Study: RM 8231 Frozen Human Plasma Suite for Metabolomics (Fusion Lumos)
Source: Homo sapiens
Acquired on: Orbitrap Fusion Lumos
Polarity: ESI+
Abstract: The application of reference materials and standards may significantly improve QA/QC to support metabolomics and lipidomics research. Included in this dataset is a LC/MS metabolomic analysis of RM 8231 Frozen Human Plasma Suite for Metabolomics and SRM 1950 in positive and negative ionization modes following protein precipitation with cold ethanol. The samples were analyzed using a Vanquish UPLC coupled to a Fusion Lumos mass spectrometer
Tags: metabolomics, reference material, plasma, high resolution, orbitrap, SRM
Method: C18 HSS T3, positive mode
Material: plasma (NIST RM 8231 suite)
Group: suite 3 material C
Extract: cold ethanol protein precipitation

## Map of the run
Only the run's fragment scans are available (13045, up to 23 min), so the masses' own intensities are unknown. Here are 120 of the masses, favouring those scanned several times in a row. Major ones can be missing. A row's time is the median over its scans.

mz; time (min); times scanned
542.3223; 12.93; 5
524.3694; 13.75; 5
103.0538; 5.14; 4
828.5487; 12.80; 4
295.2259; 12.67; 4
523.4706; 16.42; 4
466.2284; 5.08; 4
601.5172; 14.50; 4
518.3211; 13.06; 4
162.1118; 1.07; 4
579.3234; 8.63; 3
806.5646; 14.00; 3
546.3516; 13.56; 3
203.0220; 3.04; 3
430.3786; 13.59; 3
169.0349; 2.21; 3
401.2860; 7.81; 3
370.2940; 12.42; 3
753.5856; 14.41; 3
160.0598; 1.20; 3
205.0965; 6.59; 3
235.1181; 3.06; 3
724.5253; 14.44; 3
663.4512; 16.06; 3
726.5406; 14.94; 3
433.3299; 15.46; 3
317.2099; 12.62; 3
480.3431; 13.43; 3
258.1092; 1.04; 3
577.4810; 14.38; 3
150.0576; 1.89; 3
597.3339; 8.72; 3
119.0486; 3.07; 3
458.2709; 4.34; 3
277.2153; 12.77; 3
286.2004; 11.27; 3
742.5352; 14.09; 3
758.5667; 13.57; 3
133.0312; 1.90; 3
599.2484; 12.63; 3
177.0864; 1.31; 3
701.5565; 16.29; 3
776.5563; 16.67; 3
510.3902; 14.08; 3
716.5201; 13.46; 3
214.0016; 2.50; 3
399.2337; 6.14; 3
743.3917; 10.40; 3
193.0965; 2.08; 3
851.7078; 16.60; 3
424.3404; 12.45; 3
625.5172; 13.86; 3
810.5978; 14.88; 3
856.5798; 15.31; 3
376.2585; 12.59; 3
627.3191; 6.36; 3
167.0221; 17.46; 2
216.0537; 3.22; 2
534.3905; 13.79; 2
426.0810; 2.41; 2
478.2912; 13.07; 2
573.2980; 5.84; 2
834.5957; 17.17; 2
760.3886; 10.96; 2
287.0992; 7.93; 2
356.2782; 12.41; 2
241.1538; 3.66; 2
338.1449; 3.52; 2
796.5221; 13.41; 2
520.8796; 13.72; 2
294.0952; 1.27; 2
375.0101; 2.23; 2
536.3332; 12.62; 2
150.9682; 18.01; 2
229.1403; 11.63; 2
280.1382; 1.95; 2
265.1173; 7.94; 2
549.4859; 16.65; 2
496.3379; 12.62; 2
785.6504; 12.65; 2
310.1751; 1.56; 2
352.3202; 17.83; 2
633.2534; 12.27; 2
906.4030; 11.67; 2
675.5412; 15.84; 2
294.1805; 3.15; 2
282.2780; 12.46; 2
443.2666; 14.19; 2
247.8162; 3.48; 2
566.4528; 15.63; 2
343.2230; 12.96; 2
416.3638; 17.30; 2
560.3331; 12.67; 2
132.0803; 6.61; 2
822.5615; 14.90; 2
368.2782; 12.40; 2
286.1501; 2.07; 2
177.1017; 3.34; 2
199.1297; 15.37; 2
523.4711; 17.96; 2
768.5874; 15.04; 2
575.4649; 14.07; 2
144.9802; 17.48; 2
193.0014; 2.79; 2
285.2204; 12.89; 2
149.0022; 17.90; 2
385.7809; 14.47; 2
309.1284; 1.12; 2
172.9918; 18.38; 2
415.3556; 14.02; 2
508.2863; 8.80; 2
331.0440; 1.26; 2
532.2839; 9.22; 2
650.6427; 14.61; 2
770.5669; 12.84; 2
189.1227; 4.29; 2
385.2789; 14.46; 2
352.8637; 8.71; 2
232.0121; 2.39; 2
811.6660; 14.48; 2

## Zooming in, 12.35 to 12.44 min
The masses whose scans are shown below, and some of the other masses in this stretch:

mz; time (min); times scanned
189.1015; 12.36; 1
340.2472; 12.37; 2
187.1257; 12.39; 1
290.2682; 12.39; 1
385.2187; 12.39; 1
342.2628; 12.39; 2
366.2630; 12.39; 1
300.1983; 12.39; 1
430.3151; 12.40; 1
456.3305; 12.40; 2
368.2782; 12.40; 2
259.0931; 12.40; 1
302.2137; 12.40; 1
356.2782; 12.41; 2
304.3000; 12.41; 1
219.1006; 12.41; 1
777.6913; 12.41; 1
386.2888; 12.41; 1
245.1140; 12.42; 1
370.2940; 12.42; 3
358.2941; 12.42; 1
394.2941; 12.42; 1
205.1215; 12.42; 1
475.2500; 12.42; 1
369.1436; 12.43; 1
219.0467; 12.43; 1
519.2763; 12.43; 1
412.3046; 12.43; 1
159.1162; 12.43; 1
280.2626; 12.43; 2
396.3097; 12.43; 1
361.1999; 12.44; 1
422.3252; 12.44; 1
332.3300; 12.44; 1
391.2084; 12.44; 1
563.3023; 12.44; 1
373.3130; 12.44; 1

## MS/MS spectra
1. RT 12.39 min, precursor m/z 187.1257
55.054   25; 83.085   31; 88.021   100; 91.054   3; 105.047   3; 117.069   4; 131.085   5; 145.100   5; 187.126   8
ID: Likely 3-cyclohexyl-1,1-dimethylthiourea, CN(C)C(=S)NC1CCCCC1 (C9H18N2S, [M+H]+). (p = 0.75).
Peak assignments: 55.054 C4H7+ (C5H12N2S lost); 83.085 C6H11+ from *C1CCCCC1; 88.021 C3H6NS+ (C6H13N lost); 187.126 C9H19N2S+ (precursor)
Ranked candidates for C9H18N2S [M+H]+: 0.75 3-cyclohexyl-1,1-dimethylthiourea, CN(C)C(=S)NC1CCCCC1; 0.25 not listed

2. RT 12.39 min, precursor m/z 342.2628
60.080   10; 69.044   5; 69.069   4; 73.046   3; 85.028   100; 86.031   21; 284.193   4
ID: The ion is C19H36NO4+. (p = 1.00). Likely class: Fatty Acyls.
Peak assignments: 60.080 C3H10N+; 85.028 C4H5O2+

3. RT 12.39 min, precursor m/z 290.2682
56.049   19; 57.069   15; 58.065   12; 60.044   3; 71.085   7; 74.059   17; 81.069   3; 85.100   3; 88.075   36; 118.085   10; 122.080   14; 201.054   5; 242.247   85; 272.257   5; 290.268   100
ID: The ion is C16H36NO3+. (p = 0.99). Likely class: Organonitrogen compounds.
Peak assignments: 56.049 C3H6N+; 57.069 C4H9+; 58.065 C3H8N+; 71.085 C5H11+; 74.059 C3H8NO+; 88.075 C4H10NO+; 118.085 C5H12NO2+ (C11H24O lost); 122.080 C4H12NO3+ (C12H24 lost); 242.247 C15H32NO+ (CH4O2 lost); 272.257 C16H34NO2+ (H2O lost); 290.268 C16H36NO3+ (precursor)

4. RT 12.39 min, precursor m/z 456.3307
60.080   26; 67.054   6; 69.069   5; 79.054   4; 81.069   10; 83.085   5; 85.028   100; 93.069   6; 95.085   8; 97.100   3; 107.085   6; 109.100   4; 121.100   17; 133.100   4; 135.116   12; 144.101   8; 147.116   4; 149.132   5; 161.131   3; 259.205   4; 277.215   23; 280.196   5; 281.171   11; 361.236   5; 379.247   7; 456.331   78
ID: acylcarnitine; CAR 18:2;O2; C25H45NO6; [M+H]+. The places of the oxygens and of any double bond are not determined.
Peak assignments: 60.080 C3H10N+; 67.054 C5H7+; 69.069 C5H9+; 81.069 C6H9+; 83.085 C6H11+; 85.028 C4H5O2+; 93.069 C7H9+; 95.085 C7H11+; 107.085 C8H11+; 109.100 C8H13+; 121.100 C9H13+; 135.116 C10H15+; 144.101 C7H14NO2+; 147.116 C11H15+; 149.132 C11H17+; 277.215 C18H29O2+ (C7H17NO4 lost); 456.331 C25H46NO6+ (precursor)

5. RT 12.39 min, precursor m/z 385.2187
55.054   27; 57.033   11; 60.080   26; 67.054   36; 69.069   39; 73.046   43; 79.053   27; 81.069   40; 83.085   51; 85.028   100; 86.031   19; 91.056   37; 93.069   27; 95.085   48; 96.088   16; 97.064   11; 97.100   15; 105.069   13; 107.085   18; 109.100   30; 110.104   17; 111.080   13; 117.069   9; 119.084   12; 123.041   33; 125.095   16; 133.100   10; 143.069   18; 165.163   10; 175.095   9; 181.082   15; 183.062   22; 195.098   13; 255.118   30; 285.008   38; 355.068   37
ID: Low-mass fragments fit 143.069 C7H11O3+, 133.100 C10H13+, 125.095 C8H13O+, 119.084 C9H11+, 117.069 C9H9+, 111.080 C7H11O+, 109.100 C8H13+, 107.085 C8H11+, 105.069 C8H9+, 97.100 C7H13+, 97.064 C6H9O+, 95.085 C7H11+, 93.069 C7H9+, 85.028 C4H5O2+, 83.085 C6H11+, 81.069 C6H9+, 79.053 C6H7+, 69.069 C5H9+, 67.054 C5H7+, 60.080 C3H10N+, 57.033 C3H5O+, 55.054 C4H7+. Possible markers: 85.028 (the acylcarnitine marker). Formula: undetermined. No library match.

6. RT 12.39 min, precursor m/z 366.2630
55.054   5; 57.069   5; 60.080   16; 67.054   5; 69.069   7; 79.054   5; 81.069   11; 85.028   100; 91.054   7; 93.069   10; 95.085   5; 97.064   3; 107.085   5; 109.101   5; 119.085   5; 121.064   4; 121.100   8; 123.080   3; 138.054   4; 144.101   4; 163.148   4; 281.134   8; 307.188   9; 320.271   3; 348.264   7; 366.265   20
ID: Fragments are those of a acylcarnitine. Mass fits CAR 14:3, C21H35NO4, as [M+H]+.
Peak assignments: 55.054 C4H7+; 57.069 C4H9+; 60.080 C3H10N+; 67.054 C5H7+; 69.069 C5H9+; 79.054 C6H7+; 81.069 C6H9+; 85.028 C4H5O2+; 91.054 C7H7+; 93.069 C7H9+; 95.085 C7H11+; 107.085 C8H11+; 109.101 C8H13+; 119.085 C9H11+; 121.064 C8H9O+; 121.100 C9H13+; 138.054 C7H8NO2+; 307.188 C18H27O4+ (C3H9N lost); 366.265 C21H36NO4+ (precursor)

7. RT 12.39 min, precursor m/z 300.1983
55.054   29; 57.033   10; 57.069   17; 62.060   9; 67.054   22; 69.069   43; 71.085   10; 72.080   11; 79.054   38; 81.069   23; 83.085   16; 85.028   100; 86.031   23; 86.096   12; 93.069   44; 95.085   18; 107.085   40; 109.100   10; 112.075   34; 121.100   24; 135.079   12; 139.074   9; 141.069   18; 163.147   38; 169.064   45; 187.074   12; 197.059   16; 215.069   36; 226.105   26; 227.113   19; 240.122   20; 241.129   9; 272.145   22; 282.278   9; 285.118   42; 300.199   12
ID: The ion is C16H30NO2S+. A better scan would help confirm this. (p = 0.92).
Peak assignments: 55.054 C4H7+; 57.033 C3H5O+; 57.069 C4H9+; 62.060 C2H8NO+; 67.054 C5H7+; 69.069 C5H9+; 71.085 C5H11+; 72.080 C4H10N+; 79.054 C6H7+; 81.069 C6H9+; 83.085 C6H11+; 85.028 C4H5O2+; 86.096 C5H12N+; 93.069 C7H9+; 95.085 C7H11+; 107.085 C8H11+ (C8H19NO2S lost); 109.100 C8H13+ (C8H17NO2S lost); 112.075 C6H10NO+ (C10H20OS lost); 121.100 C9H13+ (C7H17NO2S lost); 135.079 C9H11O+; 139.074 C8H11O2+ (C8H19NS lost); 141.069 C11H9+; 163.147 C12H19+ (C4H11NO2S lost); 300.199 C16H30NO2S+ (precursor)

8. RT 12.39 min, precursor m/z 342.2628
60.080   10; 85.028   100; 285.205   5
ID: The ion is C19H36NO4+. (p = 1.00). Likely class: Fatty Acyls.
Peak assignments: 60.080 C3H10N+; 85.028 C4H5O2+

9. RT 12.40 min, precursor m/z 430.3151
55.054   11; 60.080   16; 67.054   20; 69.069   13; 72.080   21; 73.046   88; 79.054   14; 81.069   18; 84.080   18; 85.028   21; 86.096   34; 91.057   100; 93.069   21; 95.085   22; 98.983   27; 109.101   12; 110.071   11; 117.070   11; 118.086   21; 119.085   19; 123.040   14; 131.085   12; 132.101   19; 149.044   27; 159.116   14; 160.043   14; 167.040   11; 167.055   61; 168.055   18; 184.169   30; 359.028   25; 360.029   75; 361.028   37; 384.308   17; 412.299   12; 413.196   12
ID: Neutral losses: CH2O2 to 384.308. Low-mass fragments fit 167.055 C6H7N4O2+, 159.116 C12H15+, 149.044 C6H5N4O+, 132.101 C6H14NO2+, 119.085 C9H11+, 118.086 C5H12NO2+, 110.071 C5H8N3+, 109.101 C8H13+, 95.085 C7H11+, 93.069 C7H9+, 86.096 C5H12N+, 85.028 C4H5O2+, 84.080 C5H10N+, 81.069 C6H9+, 79.054 C6H7+, 72.080 C4H10N+, 69.069 C5H9+, 67.054 C5H7+, 60.080 C3H10N+, 55.054 C4H7+. Possible markers: 86.096 (leucine or isoleucine immonium), 85.028 (the acylcarnitine marker), 84.080 (lysine or pipecolate immonium). Formula: undetermined. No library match.

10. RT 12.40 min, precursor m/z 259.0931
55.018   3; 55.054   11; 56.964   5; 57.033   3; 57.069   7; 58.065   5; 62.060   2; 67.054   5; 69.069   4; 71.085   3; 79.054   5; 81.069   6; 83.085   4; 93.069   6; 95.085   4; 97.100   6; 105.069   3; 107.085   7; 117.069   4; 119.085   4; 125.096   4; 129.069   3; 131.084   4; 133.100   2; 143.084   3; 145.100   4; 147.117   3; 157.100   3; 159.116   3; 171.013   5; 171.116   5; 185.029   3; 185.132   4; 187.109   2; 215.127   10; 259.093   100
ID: C13H16NaO4+; most likely C13H16O4 as [M+Na]+. No structure assigned. (p = 0.74).
Peak assignments: 55.018 C3H3O+; 55.054 C4H7+; 57.033 C3H5O+; 57.069 C4H9+; 67.054 C5H7+ (C8H9NaO4 lost); 69.069 C5H9+ (C8H7NaO4 lost); 71.085 C5H11+ (C8H5NaO4 lost); 79.054 C6H7+ (C7H9NaO4 lost); 81.069 C6H9+ (C7H7NaO4 lost); 83.085 C6H11+ (C7H5NaO4 lost); 93.069 C7H9+ (C6H7NaO4 lost); 95.085 C7H11+ (C6H5NaO4 lost); 97.100 C7H13+ (C6H3NaO4 lost); 105.069 C8H9+ (C5H7NaO4 lost); 107.085 C8H11+ (C5H5NaO4 lost); 117.069 C9H9+ (C4H7NaO4 lost); 119.085 C9H11+ (C4H5NaO4 lost); 125.096 C8H13O+ (C5H3NaO3 lost); 129.069 C10H9+ (C3H7NaO4 lost); 131.084 C10H11+ (C3H5NaO4 lost); 133.100 C10H13+ (C3H3NaO4 lost); 143.084 C11H11+ (C2H5NaO4 lost); 145.100 C11H13+ (C2H3NaO4 lost); 147.117 C11H15+ (C2HNaO4 lost); 157.100 C12H13+ (CH3NaO4 lost); 259.093 C13H16NaO4+ (precursor)

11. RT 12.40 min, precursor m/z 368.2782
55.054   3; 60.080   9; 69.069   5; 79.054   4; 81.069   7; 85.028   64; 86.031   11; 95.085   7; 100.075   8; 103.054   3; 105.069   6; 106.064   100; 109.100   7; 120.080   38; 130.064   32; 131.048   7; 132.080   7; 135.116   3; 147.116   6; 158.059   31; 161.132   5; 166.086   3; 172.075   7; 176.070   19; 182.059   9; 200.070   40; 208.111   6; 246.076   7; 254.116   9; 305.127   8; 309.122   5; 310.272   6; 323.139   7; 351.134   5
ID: The ion is C21H38NO4+. (p = 1.00).
Peak assignments: 60.080 C3H10N+; 69.069 C5H9+; 81.069 C6H9+; 85.028 C4H5O2+; 95.085 C7H11+; 100.075 C5H10NO+; 105.069 C8H9+; 106.064 C7H8N+; 109.100 C8H13+; 120.080 C8H10N+; 130.064 C9H8N+; 131.048 C9H7O+; 132.080 C9H10N+; 147.116 C11H15+; 158.059 C10H8NO+; 161.132 C12H17+; 172.075 C11H10NO+; 176.070 C10H10NO2+; 310.272 C19H36NO2+ (C2H2O2 lost)

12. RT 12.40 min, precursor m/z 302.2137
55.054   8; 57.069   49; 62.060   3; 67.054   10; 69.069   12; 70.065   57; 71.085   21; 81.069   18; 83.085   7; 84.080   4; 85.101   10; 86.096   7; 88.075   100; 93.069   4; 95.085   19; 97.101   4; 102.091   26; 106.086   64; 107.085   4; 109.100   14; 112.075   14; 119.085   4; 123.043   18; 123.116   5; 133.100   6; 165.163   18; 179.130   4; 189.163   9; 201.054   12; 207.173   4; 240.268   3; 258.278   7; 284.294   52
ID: Tentative formulas, best first: C16H32NO2S+, score 0.77. If right, neutral C16H31NO2S, [M+H]+. If C16H32NO2S+: assigned product ions: 189.163 C14H21+, 165.163 C12H21+, 133.100 C10H13+, 123.116 C9H15+, 123.043 C7H7O2+, 119.085 C9H11+, 112.075 C6H10NO+, 109.100 C8H13+, 106.086 C4H12NO2+, 102.091 C5H12NO+, 95.085 C7H11+, 88.075 C4H10NO+, 86.096 C5H12N+, 85.101 C6H13+, 83.085 C6H11+, 81.069 C6H9+, 71.085 C5H11+, 70.065 C4H8N+, 69.069 C5H9+, 67.054 C5H7+, 57.069 C4H9+, 55.054 C4H7+. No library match.

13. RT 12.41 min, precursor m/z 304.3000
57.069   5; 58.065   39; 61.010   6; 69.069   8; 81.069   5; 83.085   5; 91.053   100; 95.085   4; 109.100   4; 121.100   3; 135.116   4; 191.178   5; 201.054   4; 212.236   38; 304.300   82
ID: Benzododecinium, CCCCCCCCCCCC[N+](C)(C)Cc1ccccc1 or a close isomer (C21H38N, [M]+). (p = 0.92). Likely class: Benzene and substituted derivatives.
Peak assignments: 57.069 C4H9+; 58.065 C3H8N+; 69.069 C5H9+; 81.069 C6H9+; 83.085 C6H11+; 91.053 C7H7+; 191.178 C14H23+ (C7H15N lost); 212.236 C14H30N+ (C7H8 lost); 304.300 C21H38N+ (precursor)

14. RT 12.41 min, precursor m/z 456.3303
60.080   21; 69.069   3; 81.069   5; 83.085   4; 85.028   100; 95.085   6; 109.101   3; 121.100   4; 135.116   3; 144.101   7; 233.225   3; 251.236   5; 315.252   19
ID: Fragments are those of a acylcarnitine. Mass fits CAR 18:2;O2, C25H45NO6, as [M+H]+. The places of the oxygens and of any double bond are not determined.
Peak assignments: 60.080 C3H10N+; 81.069 C6H9+; 85.028 C4H5O2+; 95.085 C7H11+; 144.101 C7H14NO2+; 251.236 C17H31O+

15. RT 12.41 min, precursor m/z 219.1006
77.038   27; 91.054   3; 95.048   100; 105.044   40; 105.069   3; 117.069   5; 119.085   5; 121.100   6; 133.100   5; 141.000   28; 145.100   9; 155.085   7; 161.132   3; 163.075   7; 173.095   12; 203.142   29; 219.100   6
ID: The ion is C13H15O3+. (p = 1.00).
Peak assignments: 77.038 C6H5+ (C7H10O3 lost); 95.048 C6H7O+ (C7H8O2 lost); 117.069 C9H9+ (C4H6O3 lost); 119.085 C9H11+ (C4H4O3 lost); 121.100 C9H13+ (C4H2O3 lost); 133.100 C10H13+ (C3H2O3 lost); 145.100 C11H13+ (C2H2O3 lost); 155.085 C12H11+ (CH2O2 + H2O lost); 163.075 C10H11O2+ (C3H4O lost); 173.095 C12H13O+ (CH2O2 lost); 219.100 C13H15O3+ (precursor)

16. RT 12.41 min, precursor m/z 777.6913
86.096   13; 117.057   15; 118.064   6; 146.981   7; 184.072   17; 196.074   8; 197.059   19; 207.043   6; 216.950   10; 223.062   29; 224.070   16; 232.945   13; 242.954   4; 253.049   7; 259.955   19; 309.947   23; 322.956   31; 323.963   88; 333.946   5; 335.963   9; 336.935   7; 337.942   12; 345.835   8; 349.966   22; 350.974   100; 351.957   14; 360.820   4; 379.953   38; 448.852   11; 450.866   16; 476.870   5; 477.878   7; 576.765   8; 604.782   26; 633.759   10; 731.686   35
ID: Putatively Thyroxine (C15H11I4NO4, [M+H]+): NC(Cc1cc(I)c(Oc2cc(I)c(O)c(I)c2)c(I)c1)C(=O)O

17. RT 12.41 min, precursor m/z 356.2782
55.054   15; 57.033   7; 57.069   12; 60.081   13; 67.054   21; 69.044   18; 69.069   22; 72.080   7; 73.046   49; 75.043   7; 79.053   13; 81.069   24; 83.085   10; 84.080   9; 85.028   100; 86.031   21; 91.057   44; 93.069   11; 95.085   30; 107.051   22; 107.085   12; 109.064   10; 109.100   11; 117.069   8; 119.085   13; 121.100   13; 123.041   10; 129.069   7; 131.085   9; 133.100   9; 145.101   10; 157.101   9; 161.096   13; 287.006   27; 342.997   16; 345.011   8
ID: A weak lead: CAR 13:1, C20H37NO4, [M+H]+. (p = 0.51).
Peak assignments: 55.054 C4H7+; 57.033 C3H5O+; 57.069 C4H9+; 60.081 C3H10N+; 67.054 C5H7+; 69.069 C5H9+; 72.080 C4H10N+; 75.043 C3H7O2+; 79.053 C6H7+; 81.069 C6H9+; 83.085 C6H11+; 84.080 C5H10N+; 85.028 C4H5O2+; 93.069 C7H9+; 95.085 C7H11+; 107.085 C8H11+; 109.064 C7H9O+; 109.100 C8H13+; 117.069 C9H9+; 119.085 C9H11+; 121.100 C9H13+; 129.069 C10H9+; 131.085 C10H11+; 133.100 C10H13+; 157.101 C12H13+; 161.096 C11H13O+

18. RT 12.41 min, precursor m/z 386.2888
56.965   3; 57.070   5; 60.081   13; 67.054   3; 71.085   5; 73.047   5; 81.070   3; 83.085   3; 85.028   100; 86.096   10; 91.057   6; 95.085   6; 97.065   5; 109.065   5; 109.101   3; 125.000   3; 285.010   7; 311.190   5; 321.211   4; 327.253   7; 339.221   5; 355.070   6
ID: Level 3: CAR 14:1;O | C21H39NO5 | [M+H]+.
Peak assignments: 57.070 C4H9+; 60.081 C3H10N+; 71.085 C5H11+; 85.028 C4H5O2+; 86.096 C5H12N+; 95.085 C7H11+; 97.065 C6H9O+; 109.065 C7H9O+

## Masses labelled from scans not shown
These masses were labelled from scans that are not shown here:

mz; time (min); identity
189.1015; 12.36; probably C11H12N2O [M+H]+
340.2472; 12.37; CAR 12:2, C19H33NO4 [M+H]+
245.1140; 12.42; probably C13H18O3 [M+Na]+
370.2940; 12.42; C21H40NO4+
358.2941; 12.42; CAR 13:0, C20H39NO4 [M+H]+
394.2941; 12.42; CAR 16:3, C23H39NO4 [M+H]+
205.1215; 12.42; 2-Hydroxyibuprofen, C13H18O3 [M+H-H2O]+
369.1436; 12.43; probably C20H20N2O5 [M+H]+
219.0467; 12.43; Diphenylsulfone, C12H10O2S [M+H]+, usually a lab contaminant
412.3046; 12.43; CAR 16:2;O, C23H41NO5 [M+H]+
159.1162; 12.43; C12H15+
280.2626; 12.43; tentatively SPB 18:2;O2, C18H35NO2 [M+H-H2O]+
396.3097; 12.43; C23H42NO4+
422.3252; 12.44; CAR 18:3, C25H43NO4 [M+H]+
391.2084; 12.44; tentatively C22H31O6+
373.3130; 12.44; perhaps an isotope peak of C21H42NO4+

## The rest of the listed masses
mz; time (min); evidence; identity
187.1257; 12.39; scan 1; likely 3-cyclohexyl-1,1-dimethylthiourea, C9H18N2S [M+H]+
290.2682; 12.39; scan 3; C16H36NO3+
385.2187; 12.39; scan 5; unassigned
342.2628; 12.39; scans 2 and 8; C19H36NO4+
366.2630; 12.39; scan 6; CAR 14:3, C21H35NO4 [M+H]+
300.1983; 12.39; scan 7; probably C16H30NO2S+
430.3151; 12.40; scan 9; unassigned
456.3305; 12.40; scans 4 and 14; CAR 18:2;O2, C25H45NO6 [M+H]+
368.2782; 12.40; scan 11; C21H38NO4+
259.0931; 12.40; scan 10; probably C13H16O4 [M+Na]+
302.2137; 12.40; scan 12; unassigned
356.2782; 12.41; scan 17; tentatively CAR 13:1, C20H37NO4 [M+H]+
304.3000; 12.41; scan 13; Benzododecinium or an isomer, C21H38N [M]+, usually a lab contaminant
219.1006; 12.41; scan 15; C13H15O3+
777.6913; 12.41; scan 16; putatively Thyroxine, C15H11I4NO4 [M+H]+
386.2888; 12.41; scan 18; CAR 14:1;O, C21H39NO5 [M+H]+
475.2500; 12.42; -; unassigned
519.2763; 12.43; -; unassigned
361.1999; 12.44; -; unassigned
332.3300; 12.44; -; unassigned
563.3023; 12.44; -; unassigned